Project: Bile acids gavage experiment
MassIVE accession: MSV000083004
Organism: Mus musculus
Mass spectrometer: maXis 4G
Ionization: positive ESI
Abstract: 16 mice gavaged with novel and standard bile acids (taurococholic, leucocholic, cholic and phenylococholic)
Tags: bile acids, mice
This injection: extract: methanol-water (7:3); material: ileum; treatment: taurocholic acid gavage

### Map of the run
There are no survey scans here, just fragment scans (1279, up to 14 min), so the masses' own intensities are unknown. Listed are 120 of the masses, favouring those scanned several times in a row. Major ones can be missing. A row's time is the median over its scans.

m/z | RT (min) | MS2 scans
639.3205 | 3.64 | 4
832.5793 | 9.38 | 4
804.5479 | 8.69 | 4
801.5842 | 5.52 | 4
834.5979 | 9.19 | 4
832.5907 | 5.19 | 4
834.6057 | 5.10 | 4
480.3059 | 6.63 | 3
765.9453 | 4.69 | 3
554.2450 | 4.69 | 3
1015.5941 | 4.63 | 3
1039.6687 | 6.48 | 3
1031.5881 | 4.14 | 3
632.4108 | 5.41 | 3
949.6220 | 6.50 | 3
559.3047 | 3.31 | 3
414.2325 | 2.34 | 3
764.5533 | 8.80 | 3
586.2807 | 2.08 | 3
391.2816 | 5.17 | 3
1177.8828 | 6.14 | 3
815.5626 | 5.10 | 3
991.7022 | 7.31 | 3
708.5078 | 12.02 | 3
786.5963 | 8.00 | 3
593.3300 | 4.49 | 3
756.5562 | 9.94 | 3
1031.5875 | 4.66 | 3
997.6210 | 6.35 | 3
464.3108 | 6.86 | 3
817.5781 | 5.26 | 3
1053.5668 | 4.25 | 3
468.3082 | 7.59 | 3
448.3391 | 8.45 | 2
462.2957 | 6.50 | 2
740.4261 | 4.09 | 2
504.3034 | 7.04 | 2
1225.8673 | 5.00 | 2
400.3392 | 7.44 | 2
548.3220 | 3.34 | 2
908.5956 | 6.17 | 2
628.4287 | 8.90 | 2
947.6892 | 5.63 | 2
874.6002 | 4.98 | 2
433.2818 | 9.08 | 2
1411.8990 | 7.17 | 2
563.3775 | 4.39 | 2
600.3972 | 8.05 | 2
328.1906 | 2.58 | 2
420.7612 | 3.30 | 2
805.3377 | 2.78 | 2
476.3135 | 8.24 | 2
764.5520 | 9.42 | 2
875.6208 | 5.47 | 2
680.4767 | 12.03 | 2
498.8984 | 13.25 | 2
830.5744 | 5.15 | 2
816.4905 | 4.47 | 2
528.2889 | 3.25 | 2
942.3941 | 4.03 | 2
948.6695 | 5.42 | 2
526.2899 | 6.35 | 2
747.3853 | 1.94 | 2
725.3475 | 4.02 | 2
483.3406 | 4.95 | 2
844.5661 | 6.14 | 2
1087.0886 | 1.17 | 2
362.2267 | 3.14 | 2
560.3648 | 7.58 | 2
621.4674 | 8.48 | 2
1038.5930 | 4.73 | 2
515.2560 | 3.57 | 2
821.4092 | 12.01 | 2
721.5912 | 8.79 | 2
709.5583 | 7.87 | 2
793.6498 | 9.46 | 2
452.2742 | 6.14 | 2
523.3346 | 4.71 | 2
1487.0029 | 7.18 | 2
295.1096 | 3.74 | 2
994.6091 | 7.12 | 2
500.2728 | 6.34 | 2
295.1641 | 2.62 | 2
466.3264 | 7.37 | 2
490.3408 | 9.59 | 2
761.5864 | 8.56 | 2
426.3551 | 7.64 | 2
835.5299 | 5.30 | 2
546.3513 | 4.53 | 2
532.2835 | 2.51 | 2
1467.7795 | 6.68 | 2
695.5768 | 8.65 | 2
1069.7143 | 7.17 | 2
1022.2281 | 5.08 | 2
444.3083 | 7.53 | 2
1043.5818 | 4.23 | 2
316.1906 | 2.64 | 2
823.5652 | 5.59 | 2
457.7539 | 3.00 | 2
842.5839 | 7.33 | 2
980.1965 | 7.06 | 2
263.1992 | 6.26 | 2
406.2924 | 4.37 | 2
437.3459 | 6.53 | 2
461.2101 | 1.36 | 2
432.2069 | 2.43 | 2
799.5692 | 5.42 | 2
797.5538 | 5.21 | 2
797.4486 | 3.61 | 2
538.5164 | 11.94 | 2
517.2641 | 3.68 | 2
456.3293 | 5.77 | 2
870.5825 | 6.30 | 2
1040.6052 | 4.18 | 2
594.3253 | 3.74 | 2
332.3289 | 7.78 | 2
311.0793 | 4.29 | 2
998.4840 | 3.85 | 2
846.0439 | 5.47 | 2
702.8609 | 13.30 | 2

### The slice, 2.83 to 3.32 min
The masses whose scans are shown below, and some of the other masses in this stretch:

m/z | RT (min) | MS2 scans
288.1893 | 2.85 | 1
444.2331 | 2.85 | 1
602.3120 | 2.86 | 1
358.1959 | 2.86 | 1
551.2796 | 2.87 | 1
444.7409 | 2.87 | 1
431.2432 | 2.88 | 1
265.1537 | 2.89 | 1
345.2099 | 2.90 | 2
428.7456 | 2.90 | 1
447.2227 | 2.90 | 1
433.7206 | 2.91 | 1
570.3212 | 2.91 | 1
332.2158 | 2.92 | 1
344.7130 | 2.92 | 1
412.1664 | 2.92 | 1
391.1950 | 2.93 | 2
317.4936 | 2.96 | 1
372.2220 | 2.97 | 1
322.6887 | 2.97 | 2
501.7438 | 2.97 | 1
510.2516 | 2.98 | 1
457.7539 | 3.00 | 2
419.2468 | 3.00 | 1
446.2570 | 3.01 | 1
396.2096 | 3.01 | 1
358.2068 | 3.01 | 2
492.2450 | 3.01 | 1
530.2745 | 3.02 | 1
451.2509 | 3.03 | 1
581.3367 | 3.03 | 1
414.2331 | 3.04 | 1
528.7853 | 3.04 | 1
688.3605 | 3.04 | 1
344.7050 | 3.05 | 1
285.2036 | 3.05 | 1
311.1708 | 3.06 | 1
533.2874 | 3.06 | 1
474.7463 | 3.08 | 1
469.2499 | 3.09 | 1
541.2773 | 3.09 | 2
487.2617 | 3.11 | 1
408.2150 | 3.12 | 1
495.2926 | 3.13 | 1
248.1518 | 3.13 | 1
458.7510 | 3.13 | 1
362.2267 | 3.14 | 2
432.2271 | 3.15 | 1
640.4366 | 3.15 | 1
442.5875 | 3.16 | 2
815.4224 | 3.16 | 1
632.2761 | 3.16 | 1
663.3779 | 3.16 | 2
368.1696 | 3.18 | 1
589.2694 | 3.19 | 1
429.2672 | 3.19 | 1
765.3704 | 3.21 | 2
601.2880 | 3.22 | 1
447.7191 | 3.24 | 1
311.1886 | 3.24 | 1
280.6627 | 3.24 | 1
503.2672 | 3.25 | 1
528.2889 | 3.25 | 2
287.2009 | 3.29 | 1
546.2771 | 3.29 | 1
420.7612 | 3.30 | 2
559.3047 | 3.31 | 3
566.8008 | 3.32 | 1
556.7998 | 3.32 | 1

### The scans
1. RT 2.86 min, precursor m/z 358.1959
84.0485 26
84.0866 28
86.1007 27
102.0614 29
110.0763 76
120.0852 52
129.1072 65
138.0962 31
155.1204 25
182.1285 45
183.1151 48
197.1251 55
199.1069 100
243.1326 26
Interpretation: No confident match or formula.

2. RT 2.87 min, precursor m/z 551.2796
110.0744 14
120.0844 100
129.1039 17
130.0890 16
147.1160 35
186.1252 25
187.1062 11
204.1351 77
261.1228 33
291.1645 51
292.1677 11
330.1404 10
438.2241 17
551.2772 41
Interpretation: C25H39N6O8+; most likely C25H38N6O8 as [M+H]+. No structure assigned.

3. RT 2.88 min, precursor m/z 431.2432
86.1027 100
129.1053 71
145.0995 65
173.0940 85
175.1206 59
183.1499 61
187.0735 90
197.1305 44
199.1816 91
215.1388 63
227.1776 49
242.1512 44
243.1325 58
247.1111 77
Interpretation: Unassigned.

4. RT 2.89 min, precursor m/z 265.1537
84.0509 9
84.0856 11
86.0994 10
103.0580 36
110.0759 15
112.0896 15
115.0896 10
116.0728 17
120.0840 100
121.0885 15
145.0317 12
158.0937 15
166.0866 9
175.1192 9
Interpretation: C14H21N2O3+; most likely C14H20N2O3 as [M+H]+. No structure assigned. Some main peaks are unassigned, so the spectrum may be mixed.

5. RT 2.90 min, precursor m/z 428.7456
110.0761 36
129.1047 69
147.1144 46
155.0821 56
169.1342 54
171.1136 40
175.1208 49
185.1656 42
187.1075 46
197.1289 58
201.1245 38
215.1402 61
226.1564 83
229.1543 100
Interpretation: Low-mass fragments fit 169.1342 C9H17N2O+, 155.0821 C7H11N2O2+.

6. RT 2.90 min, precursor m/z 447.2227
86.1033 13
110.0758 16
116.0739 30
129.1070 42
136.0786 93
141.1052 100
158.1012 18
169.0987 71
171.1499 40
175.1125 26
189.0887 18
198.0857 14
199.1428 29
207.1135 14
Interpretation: Low-mass fragments fit 171.1499 C9H19N2O+.

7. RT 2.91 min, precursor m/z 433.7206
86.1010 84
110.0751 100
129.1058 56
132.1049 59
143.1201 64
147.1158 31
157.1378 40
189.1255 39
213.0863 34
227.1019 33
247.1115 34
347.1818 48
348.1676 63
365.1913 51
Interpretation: No annotation.

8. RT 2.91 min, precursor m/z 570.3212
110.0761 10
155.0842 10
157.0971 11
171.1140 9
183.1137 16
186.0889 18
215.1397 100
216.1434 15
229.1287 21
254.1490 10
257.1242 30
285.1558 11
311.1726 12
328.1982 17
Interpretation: C25H44N7O8+; most likely C25H43N7O8 as [M+H]+. No structure assigned.
Assigned peaks:
157.0971 C7H13N2O2+
171.1140 C8H15N2O2+
183.1137 C9H15N2O2+
215.1397 C10H19N2O3+
229.1287 C7H15N7O2+•
254.1490 C10H18N6O2+•
311.1726 C14H23N4O4+

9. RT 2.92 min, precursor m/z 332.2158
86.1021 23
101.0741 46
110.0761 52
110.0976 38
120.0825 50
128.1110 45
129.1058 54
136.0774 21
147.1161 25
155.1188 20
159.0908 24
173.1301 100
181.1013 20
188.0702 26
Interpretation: Ion formula C15H30N3O5+; adduct and structure open. This scan alone may not settle the call. Some main peaks are unassigned, so the spectrum may be mixed.

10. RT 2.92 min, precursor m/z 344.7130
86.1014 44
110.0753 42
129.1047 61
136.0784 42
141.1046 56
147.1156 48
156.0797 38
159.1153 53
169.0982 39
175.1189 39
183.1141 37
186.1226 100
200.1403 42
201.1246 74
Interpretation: No annotation.

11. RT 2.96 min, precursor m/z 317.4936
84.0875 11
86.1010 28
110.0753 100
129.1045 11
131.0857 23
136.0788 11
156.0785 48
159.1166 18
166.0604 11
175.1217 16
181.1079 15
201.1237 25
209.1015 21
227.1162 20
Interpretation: Not annotated.

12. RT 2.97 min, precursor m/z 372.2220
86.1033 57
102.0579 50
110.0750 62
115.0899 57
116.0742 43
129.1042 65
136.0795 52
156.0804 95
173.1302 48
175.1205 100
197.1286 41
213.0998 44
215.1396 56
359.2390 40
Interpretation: Low-mass fragments fit 156.0804 C11H10N+.

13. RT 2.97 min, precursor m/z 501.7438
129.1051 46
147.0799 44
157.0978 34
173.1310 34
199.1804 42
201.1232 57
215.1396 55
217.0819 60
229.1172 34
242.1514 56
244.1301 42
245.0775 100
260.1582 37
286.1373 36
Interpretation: Low-mass fragments fit 157.0978 C7H13N2O2+.

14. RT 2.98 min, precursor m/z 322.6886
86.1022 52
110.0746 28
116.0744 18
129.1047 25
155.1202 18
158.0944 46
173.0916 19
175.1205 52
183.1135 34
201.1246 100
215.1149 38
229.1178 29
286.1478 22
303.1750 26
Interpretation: Not annotated.

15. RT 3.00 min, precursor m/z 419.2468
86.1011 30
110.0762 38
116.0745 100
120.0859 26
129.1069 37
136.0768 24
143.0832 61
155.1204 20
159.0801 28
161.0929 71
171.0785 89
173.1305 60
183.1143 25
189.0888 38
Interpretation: Ion formula C18H35N4O7+; adduct and structure open. This scan alone may not settle the call. Some main peaks are unassigned, so the spectrum may be mixed.

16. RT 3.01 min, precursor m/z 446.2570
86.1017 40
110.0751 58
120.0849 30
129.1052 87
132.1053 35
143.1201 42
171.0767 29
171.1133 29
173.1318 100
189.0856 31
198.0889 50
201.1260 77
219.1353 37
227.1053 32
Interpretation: Low-mass fragments fit 171.1133 C8H15N2O2+, 171.0767 C7H11N2O3+.

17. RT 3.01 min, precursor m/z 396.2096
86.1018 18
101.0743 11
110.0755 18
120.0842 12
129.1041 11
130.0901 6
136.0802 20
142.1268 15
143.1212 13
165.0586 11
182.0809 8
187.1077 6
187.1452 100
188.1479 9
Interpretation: Best ion formula, uncertain: C19H30N3O6+. This scan alone may not settle the call.

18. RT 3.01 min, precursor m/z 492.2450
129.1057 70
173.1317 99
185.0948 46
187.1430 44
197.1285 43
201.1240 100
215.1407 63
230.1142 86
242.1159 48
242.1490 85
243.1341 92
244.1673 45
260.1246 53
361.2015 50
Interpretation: Best ion formula, uncertain: C28H34N3O5+. This scan alone may not settle the call.
Assigned peaks:
185.0948 C11H11N3+•
197.1285 C10H17N2O2+
201.1240 C9H17N2O3+
230.1142 C9H16N3O4+
242.1159 C12H18O5+•
243.1341 C11H19N2O4+
260.1246 C10H18N3O5+
361.2015 C21H29O5+

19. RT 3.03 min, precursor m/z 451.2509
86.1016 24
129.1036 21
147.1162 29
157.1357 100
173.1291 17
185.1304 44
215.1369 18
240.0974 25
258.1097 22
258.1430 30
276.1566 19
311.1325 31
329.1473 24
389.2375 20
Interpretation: Low-mass fragments fit 173.1291 C8H17N2O2+.

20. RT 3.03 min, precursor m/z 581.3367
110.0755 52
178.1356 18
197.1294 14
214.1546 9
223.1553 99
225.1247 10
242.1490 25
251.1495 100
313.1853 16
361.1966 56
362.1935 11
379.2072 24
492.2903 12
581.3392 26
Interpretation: C26H45N8O7+; most likely C26H44N8O7 as [M+H]+. No structure assigned. Class: Polypeptides.
Assigned peaks:
178.1356 C12H18O+•
197.1294 C10H17N2O2+
214.1546 C10H20N3O2+
223.1553 C11H19N4O+
242.1490 C9H18N6O2+•
361.1966 C16H29N2O7+
581.3392 C26H45N8O7+ precursor
Candidates for C26H44N8O7 [M+H]+, with the chance of each:
CC(C)CC(NC(=O)C(N)Cc1cnc[nH]1)C(=O)NC(CCC(N)=O)C(=O)NC(CC(C)C)C(=O)NC(C)C(=O)O (in silico), p=8%
CC(C)CC(N)C(=O)NC(Cc1cnc[nH]1)C(=O)NC(CCC(N)=O)C(=O)NC(CC(C)C)C(=O)NC(C)C(=O)O (in silico), p=4%
other, p=88%

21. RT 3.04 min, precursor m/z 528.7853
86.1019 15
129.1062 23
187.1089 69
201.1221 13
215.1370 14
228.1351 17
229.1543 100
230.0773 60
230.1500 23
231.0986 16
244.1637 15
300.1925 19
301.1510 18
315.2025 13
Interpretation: No annotation.

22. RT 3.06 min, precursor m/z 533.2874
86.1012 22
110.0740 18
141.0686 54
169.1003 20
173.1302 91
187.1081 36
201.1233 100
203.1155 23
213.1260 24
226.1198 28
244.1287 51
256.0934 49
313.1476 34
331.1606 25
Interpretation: Best ion formula, uncertain: C22H41N6O9+.
Assigned peaks:
187.1081 C8H15N2O3+
201.1233 C9H17N2O3+
213.1260 C13H15N3+•
226.1198 C10H16N3O3+
244.1287 C10H18N3O4+
256.0934 C10H14N3O5+
313.1476 C8H21N6O7+
331.1606 C13H23N4O6+

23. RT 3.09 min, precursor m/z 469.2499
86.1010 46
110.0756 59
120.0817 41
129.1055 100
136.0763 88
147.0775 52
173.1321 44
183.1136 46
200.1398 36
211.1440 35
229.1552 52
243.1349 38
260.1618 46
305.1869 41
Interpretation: Low-mass fragments fit 173.1321 C13H17+, 136.0763 C8H10NO+. Commonly read as 136.0763 (tyrosine immonium), though other structures fit.

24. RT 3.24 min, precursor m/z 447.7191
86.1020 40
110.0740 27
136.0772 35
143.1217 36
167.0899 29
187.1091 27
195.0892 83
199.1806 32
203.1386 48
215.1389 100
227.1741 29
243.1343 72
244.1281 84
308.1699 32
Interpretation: Not annotated.

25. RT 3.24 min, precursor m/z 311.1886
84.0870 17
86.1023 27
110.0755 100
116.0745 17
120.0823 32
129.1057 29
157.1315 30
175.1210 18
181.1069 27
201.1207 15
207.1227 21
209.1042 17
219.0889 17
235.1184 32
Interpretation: Not annotated.

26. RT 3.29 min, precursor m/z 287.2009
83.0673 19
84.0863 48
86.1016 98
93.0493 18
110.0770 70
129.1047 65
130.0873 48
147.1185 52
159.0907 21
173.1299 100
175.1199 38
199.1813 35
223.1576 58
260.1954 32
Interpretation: No confident match or formula.

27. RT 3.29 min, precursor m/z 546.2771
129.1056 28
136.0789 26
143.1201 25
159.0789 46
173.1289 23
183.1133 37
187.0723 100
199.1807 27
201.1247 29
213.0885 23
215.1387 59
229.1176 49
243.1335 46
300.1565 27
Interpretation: Low-mass fragments fit 173.1289 C8H17N2O2+.

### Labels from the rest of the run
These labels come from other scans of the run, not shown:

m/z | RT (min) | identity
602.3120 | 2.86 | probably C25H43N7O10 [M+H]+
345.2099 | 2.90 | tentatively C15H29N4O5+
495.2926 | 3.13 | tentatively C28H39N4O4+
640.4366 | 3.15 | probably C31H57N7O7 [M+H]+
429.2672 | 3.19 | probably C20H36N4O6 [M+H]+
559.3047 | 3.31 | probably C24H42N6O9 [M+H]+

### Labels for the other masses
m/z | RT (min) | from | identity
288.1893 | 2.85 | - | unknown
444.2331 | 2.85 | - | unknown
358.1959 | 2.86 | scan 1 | unknown
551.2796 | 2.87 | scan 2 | probably C25H38N6O8 [M+H]+
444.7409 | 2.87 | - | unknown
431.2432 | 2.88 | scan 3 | unknown
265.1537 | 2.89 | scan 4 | probably C14H20N2O3 [M+H]+ (the spectrum may be mixed)
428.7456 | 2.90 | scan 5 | unknown
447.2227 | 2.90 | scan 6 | unknown
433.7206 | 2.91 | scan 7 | unknown
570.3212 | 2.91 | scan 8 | probably C25H43N7O8 [M+H]+
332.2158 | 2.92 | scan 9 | probably C15H30N3O5+ (the spectrum may be mixed)
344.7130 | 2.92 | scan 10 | unknown
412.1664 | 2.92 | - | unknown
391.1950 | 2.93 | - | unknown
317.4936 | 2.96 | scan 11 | unknown
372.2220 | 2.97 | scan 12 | unknown
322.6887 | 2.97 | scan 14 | unknown
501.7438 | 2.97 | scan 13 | unknown
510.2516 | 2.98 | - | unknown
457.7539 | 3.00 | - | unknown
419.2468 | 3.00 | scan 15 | probably C18H35N4O7+ (the spectrum may be mixed)
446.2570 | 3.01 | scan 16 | unknown
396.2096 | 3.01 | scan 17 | tentatively C19H30N3O6+
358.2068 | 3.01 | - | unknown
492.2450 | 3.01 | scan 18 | tentatively C28H34N3O5+
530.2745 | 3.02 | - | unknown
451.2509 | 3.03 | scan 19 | unknown
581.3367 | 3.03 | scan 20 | probably C26H44N8O7 [M+H]+
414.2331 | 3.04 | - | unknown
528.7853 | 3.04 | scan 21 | unknown
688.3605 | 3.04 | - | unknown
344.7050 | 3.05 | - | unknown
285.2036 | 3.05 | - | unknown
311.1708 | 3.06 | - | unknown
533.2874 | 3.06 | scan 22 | tentatively C22H41N6O9+
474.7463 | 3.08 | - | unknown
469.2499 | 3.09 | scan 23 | unknown
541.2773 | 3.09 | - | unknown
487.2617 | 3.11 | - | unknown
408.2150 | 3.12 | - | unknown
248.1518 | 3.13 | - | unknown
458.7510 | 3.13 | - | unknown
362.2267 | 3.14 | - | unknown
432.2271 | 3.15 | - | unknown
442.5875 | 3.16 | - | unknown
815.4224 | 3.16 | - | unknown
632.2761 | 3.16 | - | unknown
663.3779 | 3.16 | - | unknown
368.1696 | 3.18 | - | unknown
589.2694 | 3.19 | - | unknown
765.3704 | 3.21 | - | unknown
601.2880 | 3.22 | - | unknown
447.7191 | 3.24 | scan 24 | unknown
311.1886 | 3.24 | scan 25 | unknown
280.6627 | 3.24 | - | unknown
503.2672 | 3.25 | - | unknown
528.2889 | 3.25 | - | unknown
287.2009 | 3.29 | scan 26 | unknown
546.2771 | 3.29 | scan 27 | unknown
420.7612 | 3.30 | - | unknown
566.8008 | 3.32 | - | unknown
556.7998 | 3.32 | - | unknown